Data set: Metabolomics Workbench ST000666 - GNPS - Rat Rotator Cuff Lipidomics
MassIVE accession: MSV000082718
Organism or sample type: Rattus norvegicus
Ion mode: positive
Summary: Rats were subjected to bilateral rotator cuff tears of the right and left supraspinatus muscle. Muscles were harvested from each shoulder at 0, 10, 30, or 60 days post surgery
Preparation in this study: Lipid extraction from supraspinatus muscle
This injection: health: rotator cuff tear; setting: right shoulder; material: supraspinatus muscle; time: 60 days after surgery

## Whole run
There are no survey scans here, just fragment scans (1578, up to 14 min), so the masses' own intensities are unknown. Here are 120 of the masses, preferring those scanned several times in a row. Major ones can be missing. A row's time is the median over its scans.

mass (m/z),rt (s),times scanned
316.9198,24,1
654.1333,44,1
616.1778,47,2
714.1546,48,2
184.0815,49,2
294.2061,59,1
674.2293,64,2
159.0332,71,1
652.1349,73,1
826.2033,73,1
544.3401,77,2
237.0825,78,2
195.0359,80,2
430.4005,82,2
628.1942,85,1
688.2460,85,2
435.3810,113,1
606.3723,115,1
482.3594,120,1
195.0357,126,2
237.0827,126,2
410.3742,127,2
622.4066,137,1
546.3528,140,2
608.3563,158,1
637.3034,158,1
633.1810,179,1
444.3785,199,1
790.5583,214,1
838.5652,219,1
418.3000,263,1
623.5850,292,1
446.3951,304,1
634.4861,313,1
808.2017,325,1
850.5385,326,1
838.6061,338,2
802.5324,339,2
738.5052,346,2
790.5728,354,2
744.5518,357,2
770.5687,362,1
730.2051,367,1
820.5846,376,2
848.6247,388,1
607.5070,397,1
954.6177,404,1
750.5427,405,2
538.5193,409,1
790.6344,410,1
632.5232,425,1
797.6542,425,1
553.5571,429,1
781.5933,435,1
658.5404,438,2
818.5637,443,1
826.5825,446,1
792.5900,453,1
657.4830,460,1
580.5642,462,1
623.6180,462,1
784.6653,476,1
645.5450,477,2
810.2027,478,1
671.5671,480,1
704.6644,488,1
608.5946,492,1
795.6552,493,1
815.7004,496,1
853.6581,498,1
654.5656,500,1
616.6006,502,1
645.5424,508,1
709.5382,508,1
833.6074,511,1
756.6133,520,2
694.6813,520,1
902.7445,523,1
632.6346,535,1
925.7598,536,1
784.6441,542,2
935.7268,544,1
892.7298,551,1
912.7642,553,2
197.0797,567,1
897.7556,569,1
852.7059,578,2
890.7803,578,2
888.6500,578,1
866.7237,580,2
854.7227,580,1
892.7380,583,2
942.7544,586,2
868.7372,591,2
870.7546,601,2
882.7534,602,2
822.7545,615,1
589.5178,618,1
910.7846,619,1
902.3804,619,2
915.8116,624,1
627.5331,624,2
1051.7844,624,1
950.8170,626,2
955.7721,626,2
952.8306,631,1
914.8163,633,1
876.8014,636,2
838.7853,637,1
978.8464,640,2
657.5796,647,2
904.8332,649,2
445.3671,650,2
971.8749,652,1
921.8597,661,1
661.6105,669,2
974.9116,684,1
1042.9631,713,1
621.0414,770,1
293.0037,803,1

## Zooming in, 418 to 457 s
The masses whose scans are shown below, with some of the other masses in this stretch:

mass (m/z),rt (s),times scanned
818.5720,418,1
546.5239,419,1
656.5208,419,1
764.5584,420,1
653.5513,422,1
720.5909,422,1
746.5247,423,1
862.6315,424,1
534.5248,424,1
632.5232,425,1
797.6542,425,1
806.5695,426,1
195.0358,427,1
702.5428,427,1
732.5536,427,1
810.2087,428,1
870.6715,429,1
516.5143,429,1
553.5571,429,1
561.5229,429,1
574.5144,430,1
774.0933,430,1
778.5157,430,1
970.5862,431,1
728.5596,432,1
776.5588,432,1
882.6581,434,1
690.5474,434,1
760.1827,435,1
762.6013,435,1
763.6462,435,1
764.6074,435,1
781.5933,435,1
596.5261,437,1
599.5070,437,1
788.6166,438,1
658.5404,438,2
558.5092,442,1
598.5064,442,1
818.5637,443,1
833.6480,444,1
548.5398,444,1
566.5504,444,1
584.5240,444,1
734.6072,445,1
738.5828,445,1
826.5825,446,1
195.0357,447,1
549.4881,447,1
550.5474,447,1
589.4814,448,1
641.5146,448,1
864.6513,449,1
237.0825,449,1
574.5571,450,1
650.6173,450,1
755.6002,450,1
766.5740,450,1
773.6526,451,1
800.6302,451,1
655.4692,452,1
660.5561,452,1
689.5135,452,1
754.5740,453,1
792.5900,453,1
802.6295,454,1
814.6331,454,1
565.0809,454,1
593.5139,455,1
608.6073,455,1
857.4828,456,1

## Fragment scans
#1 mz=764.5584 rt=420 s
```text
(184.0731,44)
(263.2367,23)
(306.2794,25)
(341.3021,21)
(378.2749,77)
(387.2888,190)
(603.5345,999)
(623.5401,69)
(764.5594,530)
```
Ion formula C44H79NO7P+; adduct and structure open. Likely class: Glycerophospholipids.
Peak formulas, by exact mass: 764.5594 C44H79NO7P+ precursor | 623.5401 C42H71O3+ | 603.5345 C39H71O4+ | 387.2888 C25H39O3+ | 184.0731 C5H15NO4P+

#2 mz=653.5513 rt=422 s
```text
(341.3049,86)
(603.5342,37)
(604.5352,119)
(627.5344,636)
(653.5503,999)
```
Reads as inorganic or metal-containing ion.

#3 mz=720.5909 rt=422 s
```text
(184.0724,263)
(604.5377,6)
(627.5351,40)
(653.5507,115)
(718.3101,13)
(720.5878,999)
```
Lipid: PC O-32:0 (C40H82NO7P, [M+H]+).

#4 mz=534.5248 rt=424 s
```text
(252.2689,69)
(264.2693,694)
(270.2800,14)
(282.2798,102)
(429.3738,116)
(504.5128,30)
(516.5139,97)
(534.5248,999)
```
Ion formula C35H68NO2+; adduct and structure open. Likely class: Sphingolipids.
Peak formulas, by exact mass: 534.5248 C35H68NO2+ precursor | 516.5139 C35H66NO+ loss of H2O | 504.5128 C34H66NO+ loss of CH2O | 282.2798 C18H36NO+ | 264.2693 C18H34N+ | 252.2689 C17H34N+

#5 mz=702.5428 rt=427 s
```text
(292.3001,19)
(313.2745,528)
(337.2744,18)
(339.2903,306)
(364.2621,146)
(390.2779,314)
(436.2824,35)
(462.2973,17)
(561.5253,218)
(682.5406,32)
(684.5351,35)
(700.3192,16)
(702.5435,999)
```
Ion formula C39H77NO7P+; adduct and structure open. Likely class: Glycerophospholipids.
Peak formulas, by exact mass: 702.5435 C39H77NO7P+ precursor | 684.5351 C39H75NO6P+ loss of H2O | 561.5253 C37H69O3+ | 436.2824 C21H43NO6P+ | 390.2779 C20H41NO4P+ | 339.2903 C21H39O3+ | 313.2745 C19H37O3+

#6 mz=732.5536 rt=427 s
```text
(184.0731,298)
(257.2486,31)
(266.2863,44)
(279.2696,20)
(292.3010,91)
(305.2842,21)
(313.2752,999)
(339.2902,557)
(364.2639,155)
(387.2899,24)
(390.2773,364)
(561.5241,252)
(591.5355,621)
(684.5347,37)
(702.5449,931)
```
Ion formula C40H79NO8P+; adduct and structure open. Likely class: Glycerophospholipids.
Peak formulas, by exact mass: 702.5449 C39H77NO7P+ loss of CH2O | 591.5355 C38H71O4+ | 561.5241 C37H69O3+ | 390.2773 C20H41NO4P+ | 364.2639 C25H34NO+ | 339.2902 C21H39O3+ | 313.2752 C19H37O3+ | 292.3010 C20H38N+ | 184.0731 C5H15NO4P+

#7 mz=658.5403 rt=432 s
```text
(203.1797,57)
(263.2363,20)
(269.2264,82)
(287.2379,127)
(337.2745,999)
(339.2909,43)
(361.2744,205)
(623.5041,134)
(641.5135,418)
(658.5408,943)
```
[M+NH4]+ of DG 18:2_20:4, C41H68O5 (rule-based lipid annotation). Double-bond positions are not determined.
Peak formulas, by exact mass: 658.5408 C41H72NO5+ precursor | 641.5135 C41H69O5+ loss of NH3 | 623.5041 C41H67O4+ loss of H2O + NH3 | 361.2744 C23H37O3+ | 339.2909 C21H39O3+ | 337.2745 C21H37O3+ | 287.2379 C20H31O+ | 269.2264 C20H29+ | 203.1797 C15H23+

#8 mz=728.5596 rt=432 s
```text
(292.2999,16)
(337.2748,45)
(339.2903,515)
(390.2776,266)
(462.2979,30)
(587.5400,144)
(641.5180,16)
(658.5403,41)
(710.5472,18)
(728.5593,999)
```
A weak lead: PE O-36:3, C41H78NO7P, [M+H]+.
Peak formulas, by exact mass: 728.5593 C41H79NO7P+ precursor | 587.5400 C39H71O3+ | 462.2979 C23H45NO6P+ | 339.2903 C21H39O3+ | 337.2748 C21H37O3+

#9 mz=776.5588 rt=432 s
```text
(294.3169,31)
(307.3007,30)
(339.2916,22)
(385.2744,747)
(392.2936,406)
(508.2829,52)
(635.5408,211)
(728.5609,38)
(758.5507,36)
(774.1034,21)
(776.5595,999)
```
Ion formula C45H79NO7P+; adduct and structure open. Likely class: Glycerophospholipids.
Peak formulas, by exact mass: 776.5595 C45H79NO7P+ precursor | 758.5507 C45H77NO6P+ loss of H2O | 635.5408 C43H71O3+ | 508.2829 C27H43NO6P+ | 385.2744 C25H37O3+ | 307.3007 C21H39O+ | 294.3169 C20H40N+

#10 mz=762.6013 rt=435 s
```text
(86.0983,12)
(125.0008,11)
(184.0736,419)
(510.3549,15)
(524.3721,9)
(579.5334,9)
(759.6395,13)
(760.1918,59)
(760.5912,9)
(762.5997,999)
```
Lipid: PC 34:0 (C42H84NO8P, [M+H]+). Sum composition; the individual chains are not resolved.
Peak formulas, by exact mass: 762.5997 C42H85NO8P+ precursor | 184.0736 C5H15NO4P+

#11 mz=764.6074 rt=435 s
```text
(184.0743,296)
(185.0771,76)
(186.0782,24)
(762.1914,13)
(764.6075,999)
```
Probably PC 34:0, C42H84NO8P, as [M+H]+. The selected precursor is its M+2 isotope peak.

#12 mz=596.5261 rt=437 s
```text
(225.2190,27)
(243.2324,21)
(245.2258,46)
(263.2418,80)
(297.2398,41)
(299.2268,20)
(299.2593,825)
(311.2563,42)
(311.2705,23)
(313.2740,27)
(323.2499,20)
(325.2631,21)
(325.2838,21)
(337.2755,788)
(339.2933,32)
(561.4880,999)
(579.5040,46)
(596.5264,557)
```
Fragments are those of a diacylglycerol. Mass fits DG 15:0_18:2, C36H66O5, as [M+NH4]+. Chain lengths come from the fragments; sn-positions and double-bond positions are open.
Peak formulas, by exact mass: 596.5264 C36H70NO5+ precursor | 561.4880 C36H65O4+ loss of H2O + NH3 | 337.2755 C21H37O3+ | 299.2593 C18H35O3+ | 245.2258 C18H29+

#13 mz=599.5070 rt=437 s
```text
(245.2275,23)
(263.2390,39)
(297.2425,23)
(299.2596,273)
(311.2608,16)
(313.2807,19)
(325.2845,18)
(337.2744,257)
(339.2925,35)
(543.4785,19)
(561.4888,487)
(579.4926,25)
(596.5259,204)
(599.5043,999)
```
Formula candidates: C36H71O4S+ 0.09. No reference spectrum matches.

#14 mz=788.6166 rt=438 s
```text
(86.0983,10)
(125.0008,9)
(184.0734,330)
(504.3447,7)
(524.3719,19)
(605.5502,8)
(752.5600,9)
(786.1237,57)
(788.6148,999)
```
phosphatidylcholine; PC 36:1; C44H86NO8P; [M+H]+. Sum composition; the individual chains are not resolved.
Peak formulas, by exact mass: 788.6148 C44H87NO8P+ precursor | 524.3719 C26H55NO7P+ | 184.0734 C5H15NO4P+

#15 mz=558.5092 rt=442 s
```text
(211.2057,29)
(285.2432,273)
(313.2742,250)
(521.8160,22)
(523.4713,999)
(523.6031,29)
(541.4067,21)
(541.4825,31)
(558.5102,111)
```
[M+NH4]+ of DG 14:0_16:0, C33H64O5 (rule-based lipid annotation). Branching and the place of the chain on the backbone are not determined.
Peak formulas, by exact mass: 558.5102 C33H68NO5+ precursor | 523.4713 C33H63O4+ loss of H2O + NH3 | 313.2742 C19H37O3+ | 285.2432 C17H33O3+

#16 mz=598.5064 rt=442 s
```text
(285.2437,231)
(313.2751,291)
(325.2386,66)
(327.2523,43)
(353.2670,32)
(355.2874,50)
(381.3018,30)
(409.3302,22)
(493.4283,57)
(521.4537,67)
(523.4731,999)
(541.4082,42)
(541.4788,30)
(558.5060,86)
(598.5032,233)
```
Losses from the precursor: C2H5NO2 to 523.4731. Formula candidates: C35H68NO6+ 0.16. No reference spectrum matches.

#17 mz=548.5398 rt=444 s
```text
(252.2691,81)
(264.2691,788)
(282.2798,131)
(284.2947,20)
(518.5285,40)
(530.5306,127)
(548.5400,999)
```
Ion formula C36H70NO2+; adduct and structure open. Likely class: Sphingolipids.
Peak formulas, by exact mass: 548.5400 C36H70NO2+ precursor | 530.5306 C36H68NO+ loss of H2O | 518.5285 C35H68NO+ loss of CH2O | 282.2798 C18H36NO+ | 264.2691 C18H34N+ | 252.2691 C17H34N+

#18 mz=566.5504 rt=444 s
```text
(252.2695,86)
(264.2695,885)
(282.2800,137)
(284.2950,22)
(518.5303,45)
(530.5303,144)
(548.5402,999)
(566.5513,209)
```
Level 3: Cer 18:1;O2/18:0 | C36H71NO3 | [M+H]+. Double-bond positions are not determined.
Peak formulas, by exact mass: 566.5513 C36H72NO3+ precursor | 548.5402 C36H70NO2+ loss of H2O | 530.5303 C36H68NO+ loss of 2 H2O | 518.5303 C35H68NO+ loss of CH4O2 | 282.2800 C18H36NO+ | 264.2695 C18H34N+ | 252.2695 C17H34N+

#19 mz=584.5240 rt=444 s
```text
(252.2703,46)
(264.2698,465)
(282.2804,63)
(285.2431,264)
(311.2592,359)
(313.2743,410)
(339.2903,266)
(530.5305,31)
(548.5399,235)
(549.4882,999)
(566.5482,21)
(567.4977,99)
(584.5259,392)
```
Ion formula C35H70NO5+; adduct and structure open. Likely class: Glycerolipids.
Peak formulas, by exact mass: 584.5259 C35H70NO5+ precursor | 567.4977 C35H67O5+ loss of NH3 | 549.4882 C35H65O4+ loss of H2O + NH3 | 339.2903 C21H39O3+ | 313.2743 C19H37O3+ | 311.2592 C19H35O3+ | 285.2431 C17H33O3+ | 282.2804 C18H36NO+ | 264.2698 C18H34N+

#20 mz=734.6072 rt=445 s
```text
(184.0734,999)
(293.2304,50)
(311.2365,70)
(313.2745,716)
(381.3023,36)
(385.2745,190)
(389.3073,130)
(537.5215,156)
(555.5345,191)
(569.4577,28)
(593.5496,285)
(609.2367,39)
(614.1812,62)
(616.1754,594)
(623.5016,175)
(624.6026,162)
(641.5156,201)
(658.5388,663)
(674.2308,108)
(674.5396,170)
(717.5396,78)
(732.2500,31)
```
[M+H]+ of PC O-33:0, C41H84NO7P (rule-based lipid annotation). Sum composition; the individual chains are not resolved.
Peak formulas, by exact mass: 623.5016 C34H72O7P+ | 593.5496 C38H73O4+ | 555.5345 C35H71O4+ | 385.2745 C25H37O3+ | 313.2745 C19H37O3+ | 311.2365 C22H31O+ | 184.0734 C5H15NO4P+

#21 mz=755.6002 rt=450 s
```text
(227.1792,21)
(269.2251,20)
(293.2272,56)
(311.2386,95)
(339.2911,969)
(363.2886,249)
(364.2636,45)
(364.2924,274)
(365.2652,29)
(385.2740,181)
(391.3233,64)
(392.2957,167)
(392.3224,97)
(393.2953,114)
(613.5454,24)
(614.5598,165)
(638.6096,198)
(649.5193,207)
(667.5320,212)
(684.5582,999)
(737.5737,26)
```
Formula candidates: C41H85N2NaO6P+ 0.10. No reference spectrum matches.

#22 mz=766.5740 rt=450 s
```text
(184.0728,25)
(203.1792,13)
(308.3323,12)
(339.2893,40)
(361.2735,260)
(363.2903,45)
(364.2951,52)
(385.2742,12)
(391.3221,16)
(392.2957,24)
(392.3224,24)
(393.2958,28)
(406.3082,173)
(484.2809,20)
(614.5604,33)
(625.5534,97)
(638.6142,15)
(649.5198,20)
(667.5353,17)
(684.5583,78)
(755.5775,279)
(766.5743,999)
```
Ion formula C44H81NO7P+; adduct and structure open. Likely class: Glycerophospholipids.
Peak formulas, by exact mass: 766.5743 C44H81NO7P+ precursor | 625.5534 C42H73O3+ | 484.2809 C25H43NO6P+ | 406.3082 C21H45NO4P+ | 392.2957 C27H38NO+ | 391.3221 C25H43O3+ | 385.2742 C25H37O3+ | 363.2903 C23H39O3+ | 361.2735 C23H37O3+ | 339.2893 C21H39O3+ | 308.3323 C21H42N+ | 203.1792 C15H23+ | 184.0728 C5H15NO4P+

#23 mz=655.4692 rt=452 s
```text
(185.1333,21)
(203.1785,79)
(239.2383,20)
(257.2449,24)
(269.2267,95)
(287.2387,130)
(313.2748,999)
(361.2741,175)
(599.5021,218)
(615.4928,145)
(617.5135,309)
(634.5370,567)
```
Tentative composition C37H68O7P+.

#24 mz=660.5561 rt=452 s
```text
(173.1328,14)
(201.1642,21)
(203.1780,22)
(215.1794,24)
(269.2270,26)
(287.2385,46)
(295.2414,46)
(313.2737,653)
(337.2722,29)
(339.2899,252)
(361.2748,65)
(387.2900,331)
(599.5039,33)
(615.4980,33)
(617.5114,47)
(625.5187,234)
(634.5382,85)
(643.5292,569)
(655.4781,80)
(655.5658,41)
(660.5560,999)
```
diacylglycerol; DG 38:5; C41H70O5; [M+NH4]+. Only the total of carbons and double bonds is known.
Peak formulas, by exact mass: 660.5560 C41H74NO5+ precursor | 643.5292 C41H71O5+ loss of NH3 | 634.5382 C39H72NO5+ loss of C2H2 | 625.5187 C41H69O4+ loss of H2O + NH3 | 617.5114 C39H69O5+ loss of C2H5N | 615.4980 C39H67O5+ loss of C2H7N | 599.5039 C39H67O4+ loss of C2H7NO | 387.2900 C25H39O3+ | 361.2748 C23H37O3+ | 339.2899 C21H39O3+ | 337.2722 C21H37O3+ | 313.2737 C19H37O3+ | 295.2414 C22H31+ | 287.2385 C20H31O+

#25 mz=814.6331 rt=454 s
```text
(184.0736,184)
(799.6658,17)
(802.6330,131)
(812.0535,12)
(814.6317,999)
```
Likely formula C46H88NO8P ([M+H]+, ion C46H89NO8P+). Likely class: Glycerophospholipids.
Peak formulas, by exact mass: 814.6317 C46H89NO8P+ precursor | 184.0736 C5H15NO4P+

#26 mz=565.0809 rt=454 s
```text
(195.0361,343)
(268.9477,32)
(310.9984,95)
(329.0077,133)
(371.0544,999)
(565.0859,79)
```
Formula: undetermined. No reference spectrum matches.

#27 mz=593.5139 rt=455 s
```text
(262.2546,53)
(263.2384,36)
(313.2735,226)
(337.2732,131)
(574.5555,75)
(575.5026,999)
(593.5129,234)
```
Ion formula C37H69O5+; adduct and structure open. Likely class: Glycerolipids.
Peak formulas, by exact mass: 593.5129 C37H69O5+ precursor | 575.5026 C37H67O4+ loss of H2O | 337.2732 C21H37O3+ | 313.2735 C19H37O3+

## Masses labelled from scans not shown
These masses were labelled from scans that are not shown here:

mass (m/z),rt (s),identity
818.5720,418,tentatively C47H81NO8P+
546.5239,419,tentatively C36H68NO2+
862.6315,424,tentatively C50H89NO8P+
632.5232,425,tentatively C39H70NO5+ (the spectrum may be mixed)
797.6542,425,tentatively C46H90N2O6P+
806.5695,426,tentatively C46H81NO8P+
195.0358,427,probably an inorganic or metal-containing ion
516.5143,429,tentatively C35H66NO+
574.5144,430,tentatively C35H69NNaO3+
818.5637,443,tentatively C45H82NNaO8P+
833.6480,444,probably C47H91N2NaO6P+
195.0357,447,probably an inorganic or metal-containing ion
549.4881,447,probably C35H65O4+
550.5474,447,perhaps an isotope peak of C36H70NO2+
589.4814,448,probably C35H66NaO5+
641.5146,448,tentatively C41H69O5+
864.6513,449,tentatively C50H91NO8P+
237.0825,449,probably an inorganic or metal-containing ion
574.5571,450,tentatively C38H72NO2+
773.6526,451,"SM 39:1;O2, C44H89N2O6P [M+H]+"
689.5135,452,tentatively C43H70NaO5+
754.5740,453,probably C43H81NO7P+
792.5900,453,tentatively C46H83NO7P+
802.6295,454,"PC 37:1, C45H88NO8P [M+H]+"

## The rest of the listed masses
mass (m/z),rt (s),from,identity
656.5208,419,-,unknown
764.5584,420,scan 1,C44H79NO7P+
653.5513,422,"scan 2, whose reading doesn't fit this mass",unknown
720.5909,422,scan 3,"PC O-32:0, C40H82NO7P [M+H]+"
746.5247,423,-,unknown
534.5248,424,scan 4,C35H68NO2+
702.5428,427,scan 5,C39H77NO7P+
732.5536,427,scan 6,C40H79NO8P+
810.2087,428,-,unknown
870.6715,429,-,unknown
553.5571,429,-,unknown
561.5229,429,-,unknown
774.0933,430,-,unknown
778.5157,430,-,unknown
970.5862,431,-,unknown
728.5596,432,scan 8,"tentatively PE O-36:3, C41H78NO7P [M+H]+"
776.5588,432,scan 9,C45H79NO7P+
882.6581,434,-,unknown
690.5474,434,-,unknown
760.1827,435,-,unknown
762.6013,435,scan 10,"PC 34:0, C42H84NO8P [M+H]+"
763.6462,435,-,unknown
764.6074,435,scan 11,perhaps an isotope peak of C42H85NO8P+
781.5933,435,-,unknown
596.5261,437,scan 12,"DG 15:0_18:2, C36H66O5 [M+NH4]+"
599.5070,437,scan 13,unknown
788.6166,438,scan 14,"PC 36:1, C44H86NO8P [M+H]+"
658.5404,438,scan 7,"DG 18:2_20:4, C41H68O5 [M+NH4]+"
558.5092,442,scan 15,"DG 14:0_16:0, C33H64O5 [M+NH4]+"
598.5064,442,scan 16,unknown
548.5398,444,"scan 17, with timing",probably [M+H-H2O]+ of the molecule that gives 566.5504 (Cer 18:1;O2/18:0)
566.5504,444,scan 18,"Cer 18:1;O2/18:0, C36H71NO3 [M+H]+"
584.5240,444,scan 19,C35H70NO5+
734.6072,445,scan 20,"PC O-33:0, C41H84NO7P [M+H]+"
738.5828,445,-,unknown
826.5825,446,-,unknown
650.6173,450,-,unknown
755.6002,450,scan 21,unknown
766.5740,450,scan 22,C44H81NO7P+
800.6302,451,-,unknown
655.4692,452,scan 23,tentatively C37H68O7P+
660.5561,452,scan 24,"DG 38:5, C41H70O5 [M+NH4]+"
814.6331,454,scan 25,probably C46H88NO8P [M+H]+
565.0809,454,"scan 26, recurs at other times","unknown (perhaps background, or a peak's tail)"
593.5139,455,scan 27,C37H69O5+
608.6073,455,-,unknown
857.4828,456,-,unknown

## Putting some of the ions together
- At 444 s, 2 masses probably come from one molecule, Cer 18:1;O2/18:0 (C36H71NO3): 566.5504 [M+H]+ and 548.5398 [M+H-H2O]+.